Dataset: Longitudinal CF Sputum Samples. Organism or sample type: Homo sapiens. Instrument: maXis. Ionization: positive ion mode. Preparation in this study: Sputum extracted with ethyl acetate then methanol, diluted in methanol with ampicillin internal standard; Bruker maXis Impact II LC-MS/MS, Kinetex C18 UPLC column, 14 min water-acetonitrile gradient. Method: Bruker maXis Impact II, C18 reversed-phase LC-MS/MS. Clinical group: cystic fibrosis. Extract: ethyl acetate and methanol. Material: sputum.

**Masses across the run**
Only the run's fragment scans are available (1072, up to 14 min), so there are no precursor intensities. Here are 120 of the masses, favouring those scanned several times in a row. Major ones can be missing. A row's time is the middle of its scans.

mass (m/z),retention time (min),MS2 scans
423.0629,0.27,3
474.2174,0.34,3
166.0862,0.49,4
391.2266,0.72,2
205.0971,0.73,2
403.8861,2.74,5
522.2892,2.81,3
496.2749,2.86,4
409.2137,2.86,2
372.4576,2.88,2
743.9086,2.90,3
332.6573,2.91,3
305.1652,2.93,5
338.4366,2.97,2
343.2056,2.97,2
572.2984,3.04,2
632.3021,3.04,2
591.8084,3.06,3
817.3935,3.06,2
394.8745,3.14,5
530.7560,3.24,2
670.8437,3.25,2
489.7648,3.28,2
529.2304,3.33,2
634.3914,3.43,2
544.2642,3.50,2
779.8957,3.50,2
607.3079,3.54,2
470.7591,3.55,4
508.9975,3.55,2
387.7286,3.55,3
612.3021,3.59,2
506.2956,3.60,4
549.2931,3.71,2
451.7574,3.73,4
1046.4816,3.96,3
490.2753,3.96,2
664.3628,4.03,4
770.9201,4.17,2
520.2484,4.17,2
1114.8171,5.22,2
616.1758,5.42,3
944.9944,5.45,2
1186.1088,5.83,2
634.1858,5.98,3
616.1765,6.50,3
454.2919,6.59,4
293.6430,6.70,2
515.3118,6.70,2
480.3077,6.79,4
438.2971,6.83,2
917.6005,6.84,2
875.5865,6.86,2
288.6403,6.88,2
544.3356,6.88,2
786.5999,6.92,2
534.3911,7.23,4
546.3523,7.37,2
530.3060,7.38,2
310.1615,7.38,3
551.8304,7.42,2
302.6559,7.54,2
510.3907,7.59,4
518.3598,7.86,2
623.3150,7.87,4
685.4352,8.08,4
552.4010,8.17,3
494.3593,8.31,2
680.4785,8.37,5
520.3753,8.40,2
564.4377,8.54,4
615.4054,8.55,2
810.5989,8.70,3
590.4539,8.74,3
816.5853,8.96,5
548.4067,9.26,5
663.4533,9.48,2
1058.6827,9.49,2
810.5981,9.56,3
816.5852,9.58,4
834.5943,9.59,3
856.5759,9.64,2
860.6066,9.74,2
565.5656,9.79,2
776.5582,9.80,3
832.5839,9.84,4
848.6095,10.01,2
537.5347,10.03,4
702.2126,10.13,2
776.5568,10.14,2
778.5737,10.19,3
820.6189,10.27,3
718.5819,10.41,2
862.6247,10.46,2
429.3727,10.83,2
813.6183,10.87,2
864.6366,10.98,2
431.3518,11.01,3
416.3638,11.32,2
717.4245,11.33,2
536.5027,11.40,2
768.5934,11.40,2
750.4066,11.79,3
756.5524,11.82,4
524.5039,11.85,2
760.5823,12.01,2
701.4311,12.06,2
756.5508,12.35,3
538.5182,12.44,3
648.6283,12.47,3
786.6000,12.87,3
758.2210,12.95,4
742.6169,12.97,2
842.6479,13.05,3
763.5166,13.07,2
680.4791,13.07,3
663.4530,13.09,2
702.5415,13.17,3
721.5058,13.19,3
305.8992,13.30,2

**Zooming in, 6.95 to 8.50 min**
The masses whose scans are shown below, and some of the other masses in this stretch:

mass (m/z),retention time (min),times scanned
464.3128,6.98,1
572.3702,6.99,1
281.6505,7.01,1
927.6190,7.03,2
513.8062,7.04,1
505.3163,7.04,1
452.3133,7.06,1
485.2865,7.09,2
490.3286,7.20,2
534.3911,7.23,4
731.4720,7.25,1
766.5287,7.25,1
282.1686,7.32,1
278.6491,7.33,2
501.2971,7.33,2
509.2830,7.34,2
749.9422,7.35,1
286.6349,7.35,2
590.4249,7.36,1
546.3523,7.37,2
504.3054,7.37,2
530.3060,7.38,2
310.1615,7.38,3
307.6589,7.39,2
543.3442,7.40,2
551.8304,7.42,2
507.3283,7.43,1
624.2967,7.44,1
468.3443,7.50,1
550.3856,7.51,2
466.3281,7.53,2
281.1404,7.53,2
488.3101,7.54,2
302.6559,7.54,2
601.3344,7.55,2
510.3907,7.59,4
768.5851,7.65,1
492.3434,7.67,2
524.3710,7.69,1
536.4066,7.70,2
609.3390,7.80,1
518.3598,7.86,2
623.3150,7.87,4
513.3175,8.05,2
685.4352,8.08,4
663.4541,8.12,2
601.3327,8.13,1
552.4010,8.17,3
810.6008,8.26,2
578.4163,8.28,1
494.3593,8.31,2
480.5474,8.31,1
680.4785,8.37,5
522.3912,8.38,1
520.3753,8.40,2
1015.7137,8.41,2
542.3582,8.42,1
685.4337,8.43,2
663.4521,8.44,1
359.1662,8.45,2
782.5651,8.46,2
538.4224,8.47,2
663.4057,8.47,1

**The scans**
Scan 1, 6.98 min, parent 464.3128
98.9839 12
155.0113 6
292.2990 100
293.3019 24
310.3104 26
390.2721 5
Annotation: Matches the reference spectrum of LPE O-18:2: C23H46NO6P, ion [M+H]+. Class: ether lysophosphatidylethanolamine.
Peak formulas, by exact mass: 310.3104: C20H40NO+; 292.2990: C20H38N+

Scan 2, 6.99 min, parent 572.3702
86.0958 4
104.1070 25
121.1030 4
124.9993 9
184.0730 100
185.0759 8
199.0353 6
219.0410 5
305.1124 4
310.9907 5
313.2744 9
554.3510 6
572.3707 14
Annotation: [M+H]+ of LPC 22:4, C30H54NO7P (rule-based lipid annotation). The chain is known only by its carbons and double bonds.
Peak formulas, by exact mass: 572.3707: C30H55NO7P+ (precursor); 313.2744: C19H37O3+; 219.0410: C8H12O5P+; 184.0730: C5H15NO4P+; 124.9993: C2H6O4P+; 104.1070: C5H14NO+; 86.0958: C5H12N+

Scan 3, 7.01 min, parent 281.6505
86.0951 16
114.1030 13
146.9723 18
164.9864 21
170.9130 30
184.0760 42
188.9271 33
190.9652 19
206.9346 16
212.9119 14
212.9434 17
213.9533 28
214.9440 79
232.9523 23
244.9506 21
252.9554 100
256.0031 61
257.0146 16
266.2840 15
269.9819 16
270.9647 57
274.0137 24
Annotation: Likely inorganic or metal-containing ion.

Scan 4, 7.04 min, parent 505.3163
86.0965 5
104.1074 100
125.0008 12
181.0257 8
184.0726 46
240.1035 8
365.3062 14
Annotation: By mass alone: 104.1074 C5H14NO+, 86.0965 C5H12N+. Formula: undetermined. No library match.

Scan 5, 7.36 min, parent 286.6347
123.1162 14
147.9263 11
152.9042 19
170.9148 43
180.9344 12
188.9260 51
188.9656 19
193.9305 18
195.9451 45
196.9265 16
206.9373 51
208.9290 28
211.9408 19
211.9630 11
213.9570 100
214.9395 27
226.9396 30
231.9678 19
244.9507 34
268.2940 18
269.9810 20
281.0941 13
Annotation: Likely inorganic or metal-containing ion.

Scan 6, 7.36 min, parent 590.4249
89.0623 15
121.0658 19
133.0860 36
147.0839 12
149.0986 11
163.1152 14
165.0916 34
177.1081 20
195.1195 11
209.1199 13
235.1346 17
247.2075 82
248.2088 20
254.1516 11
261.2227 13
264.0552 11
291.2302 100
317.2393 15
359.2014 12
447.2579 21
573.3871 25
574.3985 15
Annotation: Likely CCCCCCCCCc1ccc(OCCOCCOCCOCCOCCOCCOCCOCCO)cc1 (C31H56O9, [M+NH4]+).

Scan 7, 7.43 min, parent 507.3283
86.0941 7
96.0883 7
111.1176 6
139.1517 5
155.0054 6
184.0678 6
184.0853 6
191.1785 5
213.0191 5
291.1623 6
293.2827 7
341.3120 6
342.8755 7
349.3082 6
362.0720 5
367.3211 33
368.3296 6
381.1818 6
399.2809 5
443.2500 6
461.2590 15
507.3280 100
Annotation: Formula: undetermined. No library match.

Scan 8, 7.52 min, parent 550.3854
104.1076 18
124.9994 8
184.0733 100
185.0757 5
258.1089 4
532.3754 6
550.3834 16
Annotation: Lipid: LPC 20:1 (C28H56NO7P, [M+H]+).
Peak formulas, by exact mass: 550.3834: C28H57NO7P+ (precursor); 532.3754: C28H55NO6P+; 258.1089: C8H21NO6P+; 184.0733: C5H15NO4P+; 124.9994: C2H6O4P+; 104.1076: C5H14NO+

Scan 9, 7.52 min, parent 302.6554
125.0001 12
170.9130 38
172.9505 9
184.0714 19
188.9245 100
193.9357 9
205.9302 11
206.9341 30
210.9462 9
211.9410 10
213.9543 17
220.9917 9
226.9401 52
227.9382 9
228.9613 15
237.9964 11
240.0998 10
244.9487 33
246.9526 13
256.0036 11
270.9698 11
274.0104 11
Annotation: Likely inorganic or metal-containing ion.

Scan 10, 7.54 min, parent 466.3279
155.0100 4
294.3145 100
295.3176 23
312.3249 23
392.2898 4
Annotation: Ion formula C23H49NO6P+; adduct and structure open. Likely class: Glycerophospholipids.
Peak formulas, by exact mass: 312.3249: C20H42NO+; 294.3145: C20H40N+; 155.0100: C3H8O5P+

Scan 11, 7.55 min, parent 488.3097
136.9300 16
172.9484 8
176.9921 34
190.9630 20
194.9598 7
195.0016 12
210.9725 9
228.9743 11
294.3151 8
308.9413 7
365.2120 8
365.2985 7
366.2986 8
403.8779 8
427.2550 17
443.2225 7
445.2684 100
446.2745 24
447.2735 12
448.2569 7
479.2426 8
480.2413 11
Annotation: A weak lead: LPE O-18:1, C23H48NO6P, [M+Na]+.
Peak formulas, by exact mass: 445.2684: C21H43NaO6P+; 294.3151: C20H40N+; 195.0016: C3H9NaO6P+; 176.9921: C3H7NaO5P+

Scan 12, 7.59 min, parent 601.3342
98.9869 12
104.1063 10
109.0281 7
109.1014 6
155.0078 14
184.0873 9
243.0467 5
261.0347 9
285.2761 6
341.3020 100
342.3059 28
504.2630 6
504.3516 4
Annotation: Best ion formula, uncertain: C27H54O12P+. This scan alone may not settle the call.

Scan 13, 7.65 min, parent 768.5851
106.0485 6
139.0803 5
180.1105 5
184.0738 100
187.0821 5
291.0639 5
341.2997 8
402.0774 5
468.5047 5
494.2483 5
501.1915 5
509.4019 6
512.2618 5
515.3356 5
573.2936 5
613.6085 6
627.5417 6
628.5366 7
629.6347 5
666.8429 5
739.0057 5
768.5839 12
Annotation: Lipid: PC O-36:4 (C44H82NO7P, [M+H]+).
Peak formulas, by exact mass: 768.5839: C44H83NO7P+ (precursor); 184.0738: C5H15NO4P+

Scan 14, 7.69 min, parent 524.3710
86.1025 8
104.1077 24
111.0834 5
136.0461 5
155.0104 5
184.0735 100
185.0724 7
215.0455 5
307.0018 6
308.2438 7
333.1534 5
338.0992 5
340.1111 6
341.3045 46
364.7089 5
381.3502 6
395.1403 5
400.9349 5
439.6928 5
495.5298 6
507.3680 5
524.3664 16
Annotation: [M+H]+ of LPC 18:0, C26H54NO7P (rule-based lipid annotation).
Peak formulas, by exact mass: 524.3664: C26H55NO7P+ (precursor); 341.3045: C21H41O3+; 215.0455: C9H12O4P+; 184.0735: C5H15NO4P+; 155.0104: C3H8O5P+; 104.1077: C5H14NO+

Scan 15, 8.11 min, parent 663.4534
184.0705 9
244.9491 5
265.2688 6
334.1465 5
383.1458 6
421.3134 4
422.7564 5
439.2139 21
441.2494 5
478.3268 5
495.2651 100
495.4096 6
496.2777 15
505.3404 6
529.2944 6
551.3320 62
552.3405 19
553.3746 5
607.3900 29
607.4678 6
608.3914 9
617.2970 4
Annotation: Likely formula C42H63O4P ([M+H]+, ion C42H64O4P+). This scan alone may not settle the call.
Ranked candidates for C42H63O4P [M+H]+: Tris(2,4-di-tert-butylphenyl)phosphate, CC(C)(C)c1ccc(OP(=O)(Oc2ccc(C(C)(C)C)cc2C(C)(C)C)Oc2ccc(C(C)(C)C)cc2C(C)(C)C)c(C(C)(C)C)c1 (0.13); tris(2,6-ditert-butylphenyl) phosphate, CC(C)(C)c1cccc(C(C)(C)C)c1OP(=O)(Oc1c(C(C)(C)C)cccc1C(C)(C)C)Oc1c(C(C)(C)C)cccc1C(C)(C)C (0.04); none of these (0.83)
Peak formulas, by exact mass: 607.3900: C38H56O4P+; 495.2651: C30H40O4P+

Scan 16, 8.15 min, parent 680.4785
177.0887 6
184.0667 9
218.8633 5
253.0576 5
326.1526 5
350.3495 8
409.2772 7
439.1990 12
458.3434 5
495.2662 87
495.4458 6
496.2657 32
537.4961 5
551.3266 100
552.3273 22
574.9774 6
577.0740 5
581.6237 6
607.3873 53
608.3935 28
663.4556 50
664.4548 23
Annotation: Likely Tris(2,4-di-tert-butylphenyl)phosphate, CC(C)(C)c1ccc(OP(=O)(Oc2ccc(C(C)(C)C)cc2C(C)(C)C)Oc2ccc(C(C)(C)C)cc2C(C)(C)C)c(C(C)(C)C)c1 or a close isomer (C42H63O4P, [M+NH4]+).
Ranked candidates for C42H63O4P [M+NH4]+: Tris(2,4-di-tert-butylphenyl)phosphate, CC(C)(C)c1ccc(OP(=O)(Oc2ccc(C(C)(C)C)cc2C(C)(C)C)Oc2ccc(C(C)(C)C)cc2C(C)(C)C)c(C(C)(C)C)c1 (0.38); none of these (0.62)
Peak formulas, by exact mass: 663.4556: C42H64O4P+; 607.3873: C38H56O4P+; 551.3266: C34H48O4P+; 495.2662: C30H40O4P+

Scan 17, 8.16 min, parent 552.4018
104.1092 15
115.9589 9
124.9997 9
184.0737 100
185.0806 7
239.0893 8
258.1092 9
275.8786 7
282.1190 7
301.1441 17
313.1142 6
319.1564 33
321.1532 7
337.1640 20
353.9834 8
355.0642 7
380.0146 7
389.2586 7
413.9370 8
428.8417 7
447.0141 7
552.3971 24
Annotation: A weak lead: LPC 20:0, C28H58NO7P, [M+H]+.
Peak formulas, by exact mass: 552.3971: C28H59NO7P+ (precursor); 258.1092: C8H21NO6P+; 185.0806: C9H13O4+; 184.0737: C5H15NO4P+; 124.9997: C2H6O4P+

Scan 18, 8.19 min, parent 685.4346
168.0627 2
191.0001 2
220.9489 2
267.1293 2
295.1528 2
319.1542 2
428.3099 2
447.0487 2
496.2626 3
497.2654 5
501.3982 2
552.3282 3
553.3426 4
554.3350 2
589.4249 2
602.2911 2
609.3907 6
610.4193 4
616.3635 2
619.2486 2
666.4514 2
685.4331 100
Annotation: Comes out with scan 15, and the two masses fit one molecule, C42H63O4P, as [M+H]+ there and [M+Na]+ here. That would make the ion C42H63NaO4P+.

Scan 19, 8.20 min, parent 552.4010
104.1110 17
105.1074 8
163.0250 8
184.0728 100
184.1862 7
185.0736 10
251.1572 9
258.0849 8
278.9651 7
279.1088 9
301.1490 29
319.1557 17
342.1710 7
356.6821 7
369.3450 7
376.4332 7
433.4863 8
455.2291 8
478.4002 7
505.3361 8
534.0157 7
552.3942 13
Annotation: A weak lead: LPC 20:0 or its isomer PC O-20:0, C28H58NO7P, [M+H]+.
Peak formulas, by exact mass: 478.4002: C26H57NO4P+; 184.0728: C5H15NO4P+

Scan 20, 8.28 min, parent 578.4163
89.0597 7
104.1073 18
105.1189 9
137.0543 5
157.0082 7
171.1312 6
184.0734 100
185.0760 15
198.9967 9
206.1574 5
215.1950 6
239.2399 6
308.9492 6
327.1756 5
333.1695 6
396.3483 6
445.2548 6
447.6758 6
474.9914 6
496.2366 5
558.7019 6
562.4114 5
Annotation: LPC 22:1, C30H60NO7P, [M+H]+; lysophosphatidylcholine by its class-specific fragments.
Peak formulas, by exact mass: 396.3483: C24H46NO3+; 184.0734: C5H15NO4P+; 104.1073: C5H14NO+

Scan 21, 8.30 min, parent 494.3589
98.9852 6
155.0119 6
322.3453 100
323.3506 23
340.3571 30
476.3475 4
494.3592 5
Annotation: C25H52NO6P, seen as [M+H]+: LPE O-20:1. The chain is known only by its carbons and double bonds.
Peak formulas, by exact mass: 494.3592: C25H53NO6P+ (precursor); 476.3475: C25H51NO5P+; 340.3571: C22H46NO+; 322.3453: C22H44N+

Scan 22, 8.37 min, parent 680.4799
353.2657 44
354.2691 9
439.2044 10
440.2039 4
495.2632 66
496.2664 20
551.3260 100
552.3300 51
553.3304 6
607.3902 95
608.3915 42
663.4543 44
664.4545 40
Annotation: Likely Tris(2,4-di-tert-butylphenyl)phosphate, CC(C)(C)c1ccc(OP(=O)(Oc2ccc(C(C)(C)C)cc2C(C)(C)C)Oc2ccc(C(C)(C)C)cc2C(C)(C)C)c(C(C)(C)C)c1 or a close isomer (C42H63O4P, [M+NH4]+). Likely class: Organic phosphoric acids and derivatives.
Ranked candidates for C42H63O4P [M+NH4]+: Tris(2,4-di-tert-butylphenyl)phosphate, CC(C)(C)c1ccc(OP(=O)(Oc2ccc(C(C)(C)C)cc2C(C)(C)C)Oc2ccc(C(C)(C)C)cc2C(C)(C)C)c(C(C)(C)C)c1 (0.39); none of these (0.61)
Peak formulas, by exact mass: 663.4543: C42H64O4P+; 607.3902: C38H56O4P+; 551.3260: C34H48O4P+; 495.2632: C30H40O4P+; 439.2044: C26H32O4P+

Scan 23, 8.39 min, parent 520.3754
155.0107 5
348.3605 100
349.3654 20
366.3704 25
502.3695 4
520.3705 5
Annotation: Probably LPE O-22:2, C27H54NO6P, as [M+H]+.
Peak formulas, by exact mass: 520.3705: C27H55NO6P+ (precursor); 348.3605: C24H46N+; 155.0107: C3H8O5P+

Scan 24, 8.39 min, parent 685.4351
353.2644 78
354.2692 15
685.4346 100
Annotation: This mass peaks at the same time as that of scan 16, and the two masses fit one molecule, C42H63O4P, as [M+NH4]+ there and [M+Na]+ here. That would make the ion C42H63NaO4P+.

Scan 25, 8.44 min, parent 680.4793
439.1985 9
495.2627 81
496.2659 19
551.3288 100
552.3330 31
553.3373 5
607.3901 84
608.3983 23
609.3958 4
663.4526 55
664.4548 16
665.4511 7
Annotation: Likely Tris(2,4-di-tert-butylphenyl)phosphate, CC(C)(C)c1ccc(OP(=O)(Oc2ccc(C(C)(C)C)cc2C(C)(C)C)Oc2ccc(C(C)(C)C)cc2C(C)(C)C)c(C(C)(C)C)c1 or a close isomer (C42H63O4P, [M+NH4]+). Likely class: Organic phosphoric acids and derivatives.
Ranked candidates for C42H63O4P [M+NH4]+: Tris(2,4-di-tert-butylphenyl)phosphate, CC(C)(C)c1ccc(OP(=O)(Oc2ccc(C(C)(C)C)cc2C(C)(C)C)Oc2ccc(C(C)(C)C)cc2C(C)(C)C)c(C(C)(C)C)c1 (0.37); none of these (0.63)
Peak formulas, by exact mass: 663.4526: C42H64O4P+; 608.3983: C38H57O4P+•; 607.3901: C38H56O4P+; 551.3288: C34H48O4P+

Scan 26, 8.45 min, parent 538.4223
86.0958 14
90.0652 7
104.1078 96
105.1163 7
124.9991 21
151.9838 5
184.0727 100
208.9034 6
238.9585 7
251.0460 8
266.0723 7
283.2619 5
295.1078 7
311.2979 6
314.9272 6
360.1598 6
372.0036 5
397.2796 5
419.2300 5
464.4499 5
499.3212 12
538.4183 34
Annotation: Likely formula C28H60NO6P ([M+H]+, ion C28H61NO6P+). Likely class: Glycerophospholipids.
Peak formulas, by exact mass: 538.4183: C28H61NO6P+ (precursor); 283.2619: C18H35O2+; 184.0727: C5H15NO4P+; 124.9991: C2H6O4P+; 104.1078: C5H14NO+; 86.0958: C5H12N+

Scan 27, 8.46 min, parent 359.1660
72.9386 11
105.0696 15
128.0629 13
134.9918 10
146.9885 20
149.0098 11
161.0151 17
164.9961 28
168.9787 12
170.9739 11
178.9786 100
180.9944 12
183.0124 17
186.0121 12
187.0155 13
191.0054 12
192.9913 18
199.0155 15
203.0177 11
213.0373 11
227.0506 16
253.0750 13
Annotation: By mass alone: 105.0696 C8H9+. Formula: undetermined. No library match.

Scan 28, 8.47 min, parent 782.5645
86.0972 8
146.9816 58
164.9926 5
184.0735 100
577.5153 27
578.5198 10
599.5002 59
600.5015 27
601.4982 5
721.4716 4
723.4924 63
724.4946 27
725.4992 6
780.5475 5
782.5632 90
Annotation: Ion formula C42H82NNaO8P+; adduct and structure open. Likely class: Glycerophospholipids.
Peak formulas, by exact mass: 782.5632: C42H82NNaO8P+ (precursor); 723.4924: C39H73NaO8P+; 577.5153: C35H70NaO4+; 164.9926: C2H7NaO5P+; 146.9816: C2H5NaO4P+; 86.0972: C5H12N+

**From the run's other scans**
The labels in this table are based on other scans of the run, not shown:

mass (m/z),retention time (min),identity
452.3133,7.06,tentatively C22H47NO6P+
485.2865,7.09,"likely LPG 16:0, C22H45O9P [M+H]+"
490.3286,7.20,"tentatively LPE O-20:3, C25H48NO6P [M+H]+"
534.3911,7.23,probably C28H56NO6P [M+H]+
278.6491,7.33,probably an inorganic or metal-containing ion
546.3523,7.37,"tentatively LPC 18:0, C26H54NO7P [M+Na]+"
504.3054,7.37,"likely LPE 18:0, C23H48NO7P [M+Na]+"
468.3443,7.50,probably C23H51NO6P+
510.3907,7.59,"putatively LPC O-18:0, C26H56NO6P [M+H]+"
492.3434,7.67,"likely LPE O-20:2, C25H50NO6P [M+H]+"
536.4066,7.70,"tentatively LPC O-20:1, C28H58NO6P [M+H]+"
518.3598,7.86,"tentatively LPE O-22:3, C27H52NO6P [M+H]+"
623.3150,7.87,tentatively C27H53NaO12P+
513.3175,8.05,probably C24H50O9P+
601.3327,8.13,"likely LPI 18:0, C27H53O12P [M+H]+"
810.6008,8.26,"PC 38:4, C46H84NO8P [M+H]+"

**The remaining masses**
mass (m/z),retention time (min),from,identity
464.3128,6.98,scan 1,"putatively LPE O-18:2, C23H46NO6P [M+H]+"
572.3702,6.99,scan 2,"LPC 22:4, C30H54NO7P [M+H]+"
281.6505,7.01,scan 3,probably an inorganic or metal-containing ion
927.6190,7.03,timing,probably [2M+H]+ of the molecule that gives 464.3128 (putatively LPE O-18:2)
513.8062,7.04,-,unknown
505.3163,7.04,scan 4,unknown
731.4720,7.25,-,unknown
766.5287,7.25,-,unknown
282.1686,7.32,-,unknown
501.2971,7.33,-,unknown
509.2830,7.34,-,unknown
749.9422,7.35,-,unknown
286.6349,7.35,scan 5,probably an inorganic or metal-containing ion
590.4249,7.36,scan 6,"likely CCCCCCCCCc1ccc(OCCOCCOCCOCCOCCOCCOCCOCCO)cc1, C31H56O9 [M+NH4]+, usually a lab contaminant"
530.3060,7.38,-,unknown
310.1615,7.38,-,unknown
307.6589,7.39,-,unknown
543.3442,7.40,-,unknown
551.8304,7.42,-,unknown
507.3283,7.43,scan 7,unknown
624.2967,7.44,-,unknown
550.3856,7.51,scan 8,"LPC 20:1, C28H56NO7P [M+H]+"
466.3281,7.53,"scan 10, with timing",probably [M+H]+ of the molecule that gives 488.3101 (tentatively LPE O-18:1)
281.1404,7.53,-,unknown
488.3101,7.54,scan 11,"tentatively LPE O-18:1, C23H48NO6P [M+Na]+"
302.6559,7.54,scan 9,probably an inorganic or metal-containing ion
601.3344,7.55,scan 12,tentatively C27H54O12P+
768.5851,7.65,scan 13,"PC O-36:4, C44H82NO7P [M+H]+"
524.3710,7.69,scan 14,"LPC 18:0, C26H54NO7P [M+H]+"
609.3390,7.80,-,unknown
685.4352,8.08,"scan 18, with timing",probably [M+Na]+ of the molecule that gives 663.4541 (C42H63O4P)
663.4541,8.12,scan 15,probably C42H63O4P [M+H]+
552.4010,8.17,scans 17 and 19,"tentatively LPC 20:0, C28H58NO7P [M+H]+"
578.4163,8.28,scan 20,"LPC 22:1, C30H60NO7P [M+H]+"
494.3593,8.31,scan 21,"putatively LPE O-20:1, C25H52NO6P [M+H]+"
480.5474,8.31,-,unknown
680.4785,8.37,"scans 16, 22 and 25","likely Tris(2,4-di-tert-butylphenyl)phosphate or an isomer, C42H63O4P [M+NH4]+, usually a lab contaminant"
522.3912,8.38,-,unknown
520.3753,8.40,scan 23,"likely LPE O-22:2, C27H54NO6P [M+H]+"
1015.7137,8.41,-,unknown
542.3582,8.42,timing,probably [M+Na]+ of the molecule that gives 520.3753 (likely LPE O-22:2)
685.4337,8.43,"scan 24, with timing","probably [M+Na]+ of the molecule that gives 680.4785 (likely Tris(2,4-di-tert-butylphenyl)phosphate or an isomer), usually a lab contaminant"
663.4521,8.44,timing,"probably [M+H]+ of the molecule that gives 680.4785 (likely Tris(2,4-di-tert-butylphenyl)phosphate or an isomer), usually a lab contaminant"
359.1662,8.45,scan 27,unknown
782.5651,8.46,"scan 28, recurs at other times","C42H82NNaO8P+ (perhaps background, or a peak's tail)"
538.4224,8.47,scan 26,probably C28H60NO6P [M+H]+
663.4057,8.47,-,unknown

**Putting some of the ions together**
- At 6.98 min, 2 masses probably come from one molecule, putatively LPE O-18:2 (C23H46NO6P): 464.3128 [M+H]+ and 927.6190 [2M+H]+.
- At 7.54 min, 2 masses probably come from one molecule, tentatively LPE O-18:1 (C23H48NO6P): 488.3101 [M+Na]+ and 466.3281 [M+H]+.
- At 8.12 min, 2 masses probably come from one molecule, C42H63O4P: 663.4541 [M+H]+ and 685.4352 [M+Na]+.
- At 8.37 min, 3 masses probably come from one molecule, likely Tris(2,4-di-tert-butylphenyl)phosphate or an isomer (C42H63O4P), usually a lab contaminant: 680.4785 [M+NH4]+, 663.4521 [M+H]+ and 685.4337 [M+Na]+.
- At 8.40 min, 2 masses probably come from one molecule, likely LPE O-22:2 (C27H54NO6P): 520.3753 [M+H]+ and 542.3582 [M+Na]+.